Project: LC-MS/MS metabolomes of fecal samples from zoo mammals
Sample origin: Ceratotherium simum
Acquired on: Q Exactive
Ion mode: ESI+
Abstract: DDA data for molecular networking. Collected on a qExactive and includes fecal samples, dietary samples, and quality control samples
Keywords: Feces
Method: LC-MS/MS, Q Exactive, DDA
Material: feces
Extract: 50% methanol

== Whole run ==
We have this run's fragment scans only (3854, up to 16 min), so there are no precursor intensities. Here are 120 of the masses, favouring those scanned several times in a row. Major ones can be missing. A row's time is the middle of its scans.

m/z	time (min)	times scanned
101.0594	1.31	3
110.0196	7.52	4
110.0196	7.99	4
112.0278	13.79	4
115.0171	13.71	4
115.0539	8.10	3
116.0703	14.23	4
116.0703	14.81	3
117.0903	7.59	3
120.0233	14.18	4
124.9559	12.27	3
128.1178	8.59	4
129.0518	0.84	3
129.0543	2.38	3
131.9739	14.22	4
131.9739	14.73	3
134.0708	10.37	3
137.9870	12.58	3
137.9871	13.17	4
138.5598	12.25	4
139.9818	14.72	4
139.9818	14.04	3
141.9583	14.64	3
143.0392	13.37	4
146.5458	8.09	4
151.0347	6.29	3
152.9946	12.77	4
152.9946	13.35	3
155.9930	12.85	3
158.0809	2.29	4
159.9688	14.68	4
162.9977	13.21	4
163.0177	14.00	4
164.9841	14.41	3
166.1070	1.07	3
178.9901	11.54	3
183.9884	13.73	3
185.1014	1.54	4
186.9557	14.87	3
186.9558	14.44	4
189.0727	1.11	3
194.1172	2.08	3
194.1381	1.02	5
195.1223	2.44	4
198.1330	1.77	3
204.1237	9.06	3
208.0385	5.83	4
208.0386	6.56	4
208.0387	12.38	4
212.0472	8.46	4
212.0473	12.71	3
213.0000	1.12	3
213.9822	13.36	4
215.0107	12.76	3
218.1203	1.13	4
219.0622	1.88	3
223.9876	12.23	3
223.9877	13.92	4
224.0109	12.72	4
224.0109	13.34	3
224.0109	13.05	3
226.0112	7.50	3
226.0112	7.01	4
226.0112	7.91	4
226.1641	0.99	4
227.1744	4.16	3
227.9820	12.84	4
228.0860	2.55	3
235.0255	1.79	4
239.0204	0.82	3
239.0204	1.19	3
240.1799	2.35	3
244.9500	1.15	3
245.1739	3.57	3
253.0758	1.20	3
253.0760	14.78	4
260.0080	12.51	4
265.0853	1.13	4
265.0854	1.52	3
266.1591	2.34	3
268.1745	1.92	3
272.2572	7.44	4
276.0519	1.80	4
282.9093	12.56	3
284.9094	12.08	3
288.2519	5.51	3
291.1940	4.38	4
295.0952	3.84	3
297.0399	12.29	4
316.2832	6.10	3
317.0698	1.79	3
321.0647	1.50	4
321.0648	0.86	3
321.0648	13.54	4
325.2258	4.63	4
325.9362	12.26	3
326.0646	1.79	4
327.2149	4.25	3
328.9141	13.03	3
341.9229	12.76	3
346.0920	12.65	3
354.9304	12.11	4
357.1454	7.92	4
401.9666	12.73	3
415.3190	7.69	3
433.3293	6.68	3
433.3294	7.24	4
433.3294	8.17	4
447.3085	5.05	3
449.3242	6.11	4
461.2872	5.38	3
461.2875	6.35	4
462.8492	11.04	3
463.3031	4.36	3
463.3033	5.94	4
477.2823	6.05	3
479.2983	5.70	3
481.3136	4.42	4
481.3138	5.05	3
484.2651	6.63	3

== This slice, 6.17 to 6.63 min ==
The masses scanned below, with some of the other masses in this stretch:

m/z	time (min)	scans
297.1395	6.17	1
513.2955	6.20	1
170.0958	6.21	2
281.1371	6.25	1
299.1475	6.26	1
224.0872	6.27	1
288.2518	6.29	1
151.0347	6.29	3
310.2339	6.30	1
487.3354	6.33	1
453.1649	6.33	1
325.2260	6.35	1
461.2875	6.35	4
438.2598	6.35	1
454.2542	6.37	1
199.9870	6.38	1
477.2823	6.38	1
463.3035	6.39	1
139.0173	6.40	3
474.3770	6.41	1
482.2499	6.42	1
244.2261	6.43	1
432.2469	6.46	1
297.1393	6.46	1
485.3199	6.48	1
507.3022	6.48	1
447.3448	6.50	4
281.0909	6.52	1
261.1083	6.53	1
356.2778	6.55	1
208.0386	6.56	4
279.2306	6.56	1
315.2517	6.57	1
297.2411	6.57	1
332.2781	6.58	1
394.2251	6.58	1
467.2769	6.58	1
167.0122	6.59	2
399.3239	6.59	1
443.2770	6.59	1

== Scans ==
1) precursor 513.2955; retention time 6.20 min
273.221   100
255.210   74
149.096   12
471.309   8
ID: Best ion formula, uncertain: C27H46O7P+.
Annotated peaks: m/z 149.096 C10H13O+; m/z 255.210 C19H27+; m/z 273.221 C19H29O+

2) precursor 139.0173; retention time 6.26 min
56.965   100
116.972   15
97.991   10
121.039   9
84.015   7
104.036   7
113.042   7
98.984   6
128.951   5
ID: Probably not a sample metabolite as such: calcium adduct ion, CaC4H7N2O+.

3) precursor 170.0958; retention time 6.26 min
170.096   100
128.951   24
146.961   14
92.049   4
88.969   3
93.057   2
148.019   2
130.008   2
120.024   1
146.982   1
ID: Best ion formula, uncertain: C12H12N+.

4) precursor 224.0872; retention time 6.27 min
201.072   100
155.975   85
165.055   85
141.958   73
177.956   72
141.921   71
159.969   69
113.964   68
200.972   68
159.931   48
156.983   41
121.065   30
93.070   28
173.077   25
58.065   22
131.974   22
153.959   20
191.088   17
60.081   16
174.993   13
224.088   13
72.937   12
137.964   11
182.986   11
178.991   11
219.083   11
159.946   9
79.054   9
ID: Fragments with one fitting formula: 121.065 C8H9O+, 93.070 C7H9+, 79.054 C6H7+, 58.065 C3H8N+. No formula scored well. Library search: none.

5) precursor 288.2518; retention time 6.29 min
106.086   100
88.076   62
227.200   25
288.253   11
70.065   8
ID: Putatively Lauryl diethanolamide (C16H33NO3, [M+H]+): CCCCCCCCCCCC(=O)N(CCO)CCO Branching and double-bond position are not determined by this spectrum. Class: Fatty Acyls.
Annotated peaks: m/z 70.065 C4H8N+; m/z 88.076 C4H10NO+; m/z 106.086 C4H12NO2+; m/z 227.200 C14H27O2+ loss of C2H7NO; m/z 288.253 precursor

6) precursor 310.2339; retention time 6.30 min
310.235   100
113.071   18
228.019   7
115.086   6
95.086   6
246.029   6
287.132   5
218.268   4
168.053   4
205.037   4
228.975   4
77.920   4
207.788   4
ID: Elutes with scan 5, and the two masses fit one molecule, C16H33NO3, as [M+H]+ there and [M+Na]+ here. So this ion is probably C16H33NNaO3+.

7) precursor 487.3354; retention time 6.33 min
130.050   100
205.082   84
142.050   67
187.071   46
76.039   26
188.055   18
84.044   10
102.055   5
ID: Ion C25H47N2O7+, likely [M+H]+ of C25H46N2O7; structure open. Class: Carboxylic acids and derivatives.
Annotated peaks: m/z 76.039 C2H6NO2+; m/z 84.044 C4H6NO+; m/z 102.055 C4H8NO2+; m/z 130.050 C5H8NO3+; m/z 142.050 C6H8NO3+; m/z 187.071 C7H11N2O4+; m/z 188.055 C7H10NO5+; m/z 205.082 C7H13N2O5+
Ranked candidates for C25H46N2O7 [M+H]+: CCCCCCC(O)CCCCCCCCCCC(=O)NC(CCC(=O)NCC(=O)O)C(=O)O (in silico) (17%); not listed (83%)

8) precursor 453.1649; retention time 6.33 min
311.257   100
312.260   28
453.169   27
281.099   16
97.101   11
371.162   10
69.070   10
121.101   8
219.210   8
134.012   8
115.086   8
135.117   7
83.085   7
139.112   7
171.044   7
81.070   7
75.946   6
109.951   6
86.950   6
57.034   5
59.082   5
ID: Fragments with one fitting formula: 139.112 C9H15O+, 135.117 C10H15+, 121.101 C9H13+, 115.086 C5H11N2O+, 97.101 C7H13+, 83.085 C6H11+, 81.070 C6H9+, 69.070 C5H9+, 57.034 C3H5O+. No formula scored well. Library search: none.

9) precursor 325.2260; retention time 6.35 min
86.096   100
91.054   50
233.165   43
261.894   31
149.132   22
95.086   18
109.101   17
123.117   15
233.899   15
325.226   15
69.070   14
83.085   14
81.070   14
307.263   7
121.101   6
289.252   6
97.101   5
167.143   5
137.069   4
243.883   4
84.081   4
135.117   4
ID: [M]+ of C21H29N2O, probably Denatonium, CC[N+](CC)(CC(=O)Nc1c(C)cccc1C)Cc1ccccc1. Class: Carboxylic acids and derivatives.
Annotated peaks: m/z 69.070 C5H9+; m/z 81.070 C6H9+; m/z 83.085 C6H11+; m/z 84.081 C5H10N+; m/z 86.096 C5H12N+; m/z 91.054 C7H7+ benzyl/tropylium; m/z 95.086 C7H11+; m/z 97.101 C7H13+; m/z 109.101 C8H13+; m/z 121.101 C9H13+; m/z 123.117 C9H15+; m/z 135.117 C10H15+; m/z 149.132 C11H17+; m/z 167.143 C11H19O+; m/z 233.165 C14H21N2O+ loss of C7H8; m/z 325.226 precursor
Ranked candidates for C21H29N2O [M]+: Denatonium, CC[N+](CC)(CC(=O)Nc1c(C)cccc1C)Cc1ccccc1 (84%); not listed (16%)

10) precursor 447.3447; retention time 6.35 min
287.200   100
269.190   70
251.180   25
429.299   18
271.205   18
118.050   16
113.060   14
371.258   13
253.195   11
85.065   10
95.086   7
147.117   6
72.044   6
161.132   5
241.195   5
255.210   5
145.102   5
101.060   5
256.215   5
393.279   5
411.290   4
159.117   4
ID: Composition C28H47O4+; not identified further. This scan alone may not settle the call. Much of the strong signal is not assigned to this ion.

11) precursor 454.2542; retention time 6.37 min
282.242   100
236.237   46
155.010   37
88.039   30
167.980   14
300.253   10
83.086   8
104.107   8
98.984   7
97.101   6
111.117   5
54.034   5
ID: Tentatively the lipid LPS O-14:1 (C20H40NO8P, [M+H]+).
Annotated peaks: m/z 54.034 C3H4N+; m/z 83.086 C6H11+; m/z 88.039 C3H6NO2+; m/z 97.101 C7H13+; m/z 98.984 H4O4P+; m/z 104.107 C5H14NO+; m/z 111.117 C8H15+; m/z 155.010 C3H8O5P+; m/z 236.237 C16H30N+; m/z 282.242 C17H32NO2+; m/z 300.253 C17H34NO3+

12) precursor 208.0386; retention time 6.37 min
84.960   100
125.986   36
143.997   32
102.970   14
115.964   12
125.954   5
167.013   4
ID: Probably not a sample metabolite as such: calcium adduct ion, CaC7H10N3O2+.

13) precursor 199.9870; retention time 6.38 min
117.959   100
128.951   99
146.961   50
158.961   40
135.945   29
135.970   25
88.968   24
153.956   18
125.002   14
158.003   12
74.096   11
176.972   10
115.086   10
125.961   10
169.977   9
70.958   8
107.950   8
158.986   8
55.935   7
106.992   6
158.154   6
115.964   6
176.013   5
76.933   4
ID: Likely inorganic or metal-containing ion.

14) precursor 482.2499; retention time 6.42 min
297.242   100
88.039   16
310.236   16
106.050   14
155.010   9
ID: Tentatively the lipid LPS 15:1 (C21H40NO9P, [M+H]+).
Annotated peaks: m/z 88.039 C3H6NO2+; m/z 106.050 C3H8NO3+; m/z 155.010 C3H8O5P+; m/z 297.242 C18H33O3+

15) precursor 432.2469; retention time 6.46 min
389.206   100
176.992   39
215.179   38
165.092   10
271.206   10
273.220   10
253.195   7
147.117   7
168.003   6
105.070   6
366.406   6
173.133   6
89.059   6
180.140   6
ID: Tentatively the lipid LPE O-14:1 (C19H40NO6P, [M+Na]+).
Annotated peaks: m/z 89.059 C4H9O2+; m/z 105.070 C8H9+; m/z 147.117 C11H15+; m/z 165.092 C10H13O2+; m/z 168.003 CH8NNaO5P+; m/z 173.133 C13H17+; m/z 176.992 C3H7NaO5P+; m/z 215.179 C16H23+; m/z 389.206 C17H35NaO6P+ loss of C2H5N

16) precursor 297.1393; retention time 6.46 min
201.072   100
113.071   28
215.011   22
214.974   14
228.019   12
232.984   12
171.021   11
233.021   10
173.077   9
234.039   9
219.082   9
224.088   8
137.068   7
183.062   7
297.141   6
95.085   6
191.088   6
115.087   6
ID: Likely metal adduct ion.

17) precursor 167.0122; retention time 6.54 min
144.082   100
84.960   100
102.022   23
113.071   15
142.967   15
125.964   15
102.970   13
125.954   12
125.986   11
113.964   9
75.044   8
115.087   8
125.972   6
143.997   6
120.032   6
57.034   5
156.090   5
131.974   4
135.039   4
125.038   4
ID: Probably not a sample metabolite as such: calcium adduct ion, CaC5H7N2O2+.

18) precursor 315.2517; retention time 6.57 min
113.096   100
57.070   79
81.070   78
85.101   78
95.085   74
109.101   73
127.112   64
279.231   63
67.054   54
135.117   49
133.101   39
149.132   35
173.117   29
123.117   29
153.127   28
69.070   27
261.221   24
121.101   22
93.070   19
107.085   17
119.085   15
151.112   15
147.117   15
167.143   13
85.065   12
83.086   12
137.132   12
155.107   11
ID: Tentatively the lipid FA 18:1;O2 (C18H34O4, [M+H]+).
Annotated peaks: m/z 57.070 C4H9+; m/z 67.054 C5H7+; m/z 69.070 C5H9+; m/z 81.070 C6H9+; m/z 83.086 C6H11+; m/z 85.065 C5H9O+; m/z 85.101 C6H13+; m/z 93.070 C7H9+; m/z 95.085 C7H11+; m/z 107.085 C8H11+; m/z 109.101 C8H13+; m/z 113.096 C7H13O+; m/z 119.085 C9H11+; m/z 121.101 C9H13+; m/z 123.117 C9H15+; m/z 127.112 C8H15O+; m/z 133.101 C10H13+; m/z 135.117 C10H15+; m/z 137.132 C10H17+; m/z 147.117 C11H15+; m/z 149.132 C11H17+; m/z 151.112 C10H15O+; m/z 153.127 C10H17O+; m/z 155.107 C9H15O2+; m/z 167.143 C11H19O+; m/z 173.117 C9H17O3+; m/z 261.221 C18H29O+ loss of 3 H2O; m/z 279.231 C18H31O2+ loss of 2 H2O

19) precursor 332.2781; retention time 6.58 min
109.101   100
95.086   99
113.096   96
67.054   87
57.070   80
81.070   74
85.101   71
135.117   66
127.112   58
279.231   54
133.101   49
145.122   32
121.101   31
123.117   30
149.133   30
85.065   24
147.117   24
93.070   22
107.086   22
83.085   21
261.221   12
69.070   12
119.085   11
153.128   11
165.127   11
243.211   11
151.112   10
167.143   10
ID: Comes out with scan 18, and together they fit one molecule, C18H34O4, as [M+H]+ there and [M+NH4]+ here. So this ion is probably C18H38NO4+.
Annotated peaks: m/z 57.070 C4H9+; m/z 67.054 C5H7+; m/z 69.070 C5H9+; m/z 81.070 C6H9+; m/z 83.085 C6H11+; m/z 85.065 C5H9O+; m/z 85.101 C6H13+; m/z 93.070 C7H9+; m/z 95.086 C7H11+; m/z 107.086 C8H11+; m/z 109.101 C8H13+; m/z 113.096 C7H13O+; m/z 119.085 C9H11+; m/z 121.101 C9H13+; m/z 123.117 C9H15+; m/z 127.112 C8H15O+; m/z 133.101 C10H13+; m/z 135.117 C10H15+; m/z 145.122 C8H17O2+; m/z 147.117 C11H15+; m/z 149.133 C11H17+; m/z 151.112 C10H15O+; m/z 153.128 C10H17O+; m/z 165.127 C11H17O+; m/z 167.143 C11H19O+; m/z 243.211 C18H27+; m/z 261.221 C18H29O+; m/z 279.231 C18H31O2+ loss of 2 H2O + NH3

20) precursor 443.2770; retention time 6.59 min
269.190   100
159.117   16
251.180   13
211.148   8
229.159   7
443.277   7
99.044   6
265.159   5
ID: Best ion formula, uncertain: C27H39O5+. This scan alone may not settle the call.
Annotated peaks: m/z 99.044 C5H7O2+; m/z 159.117 C12H15+; m/z 211.148 C16H19+; m/z 229.159 C16H21O+; m/z 251.180 C19H23+; m/z 265.159 C19H21O+; m/z 269.190 C19H25O+; m/z 443.277 precursor

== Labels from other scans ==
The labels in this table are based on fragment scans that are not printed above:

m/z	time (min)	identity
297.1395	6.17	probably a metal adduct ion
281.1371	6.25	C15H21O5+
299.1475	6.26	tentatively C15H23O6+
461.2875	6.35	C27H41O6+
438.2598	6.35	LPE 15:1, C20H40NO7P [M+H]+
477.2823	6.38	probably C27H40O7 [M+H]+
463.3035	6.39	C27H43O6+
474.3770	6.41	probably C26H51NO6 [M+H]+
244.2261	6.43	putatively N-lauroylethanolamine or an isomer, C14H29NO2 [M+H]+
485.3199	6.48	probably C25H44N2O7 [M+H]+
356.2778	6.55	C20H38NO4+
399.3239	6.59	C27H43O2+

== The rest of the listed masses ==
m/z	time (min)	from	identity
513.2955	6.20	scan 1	tentatively C27H46O7P+
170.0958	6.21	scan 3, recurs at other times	tentatively C12H12N+ (perhaps background, or a peak's tail)
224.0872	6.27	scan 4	unknown
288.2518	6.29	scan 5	putatively Lauryl diethanolamide or an isomer, C16H33NO3 [M+H]+, usually a lab contaminant
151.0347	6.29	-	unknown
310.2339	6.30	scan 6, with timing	probably [M+Na]+ of the molecule that gives 288.2518 (putatively Lauryl diethanolamide or an isomer), usually a lab contaminant
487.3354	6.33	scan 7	probably C25H46N2O7 [M+H]+
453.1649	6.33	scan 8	unknown
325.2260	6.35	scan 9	likely Denatonium, C21H29N2O [M]+, usually a lab contaminant
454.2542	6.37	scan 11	tentatively LPS O-14:1, C20H40NO8P [M+H]+
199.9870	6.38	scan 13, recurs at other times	probably an inorganic or metal-containing ion (perhaps background, or a peak's tail)
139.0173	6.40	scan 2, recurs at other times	probably a calcium adduct ion (perhaps background, or a peak's tail)
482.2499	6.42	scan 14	tentatively LPS 15:1, C21H40NO9P [M+H]+
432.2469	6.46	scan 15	tentatively LPE O-14:1, C19H40NO6P [M+Na]+
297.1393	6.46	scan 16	probably a metal adduct ion
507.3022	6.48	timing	probably [M+Na]+ of the molecule that gives 485.3199 (C25H44N2O7)
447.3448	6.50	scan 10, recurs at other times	probably C28H47O4+ (the spectrum may be mixed) (perhaps background, or a peak's tail)
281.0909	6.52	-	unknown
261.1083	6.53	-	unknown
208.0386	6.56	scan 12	probably a calcium adduct ion
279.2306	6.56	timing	probably [M+H-2H2O]+ of the molecule that gives 315.2517 (tentatively FA 18:1;O2)
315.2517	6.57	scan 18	tentatively FA 18:1;O2, C18H34O4 [M+H]+
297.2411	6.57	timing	probably [M+H-H2O]+ of the molecule that gives 315.2517 (tentatively FA 18:1;O2)
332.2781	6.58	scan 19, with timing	probably [M+NH4]+ of the molecule that gives 315.2517 (tentatively FA 18:1;O2)
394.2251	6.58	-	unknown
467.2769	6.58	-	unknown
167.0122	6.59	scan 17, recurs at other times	probably a calcium adduct ion (perhaps background, or a peak's tail)
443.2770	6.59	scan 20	tentatively C27H39O5+

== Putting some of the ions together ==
- At 6.29 min, 2 masses probably come from one molecule, putatively Lauryl diethanolamide or an isomer (C16H33NO3), usually a lab contaminant: 288.2518 [M+H]+ and 310.2339 [M+Na]+.
- At 6.48 min, 2 masses probably come from one molecule, C25H44N2O7: 485.3199 [M+H]+ and 507.3022 [M+Na]+.
- At 6.57 min, 4 masses probably come from one molecule, tentatively FA 18:1;O2 (C18H34O4): 315.2517 [M+H]+, 332.2781 [M+NH4]+, 297.2411 [M+H-H2O]+ and 279.2306 [M+H-2H2O]+.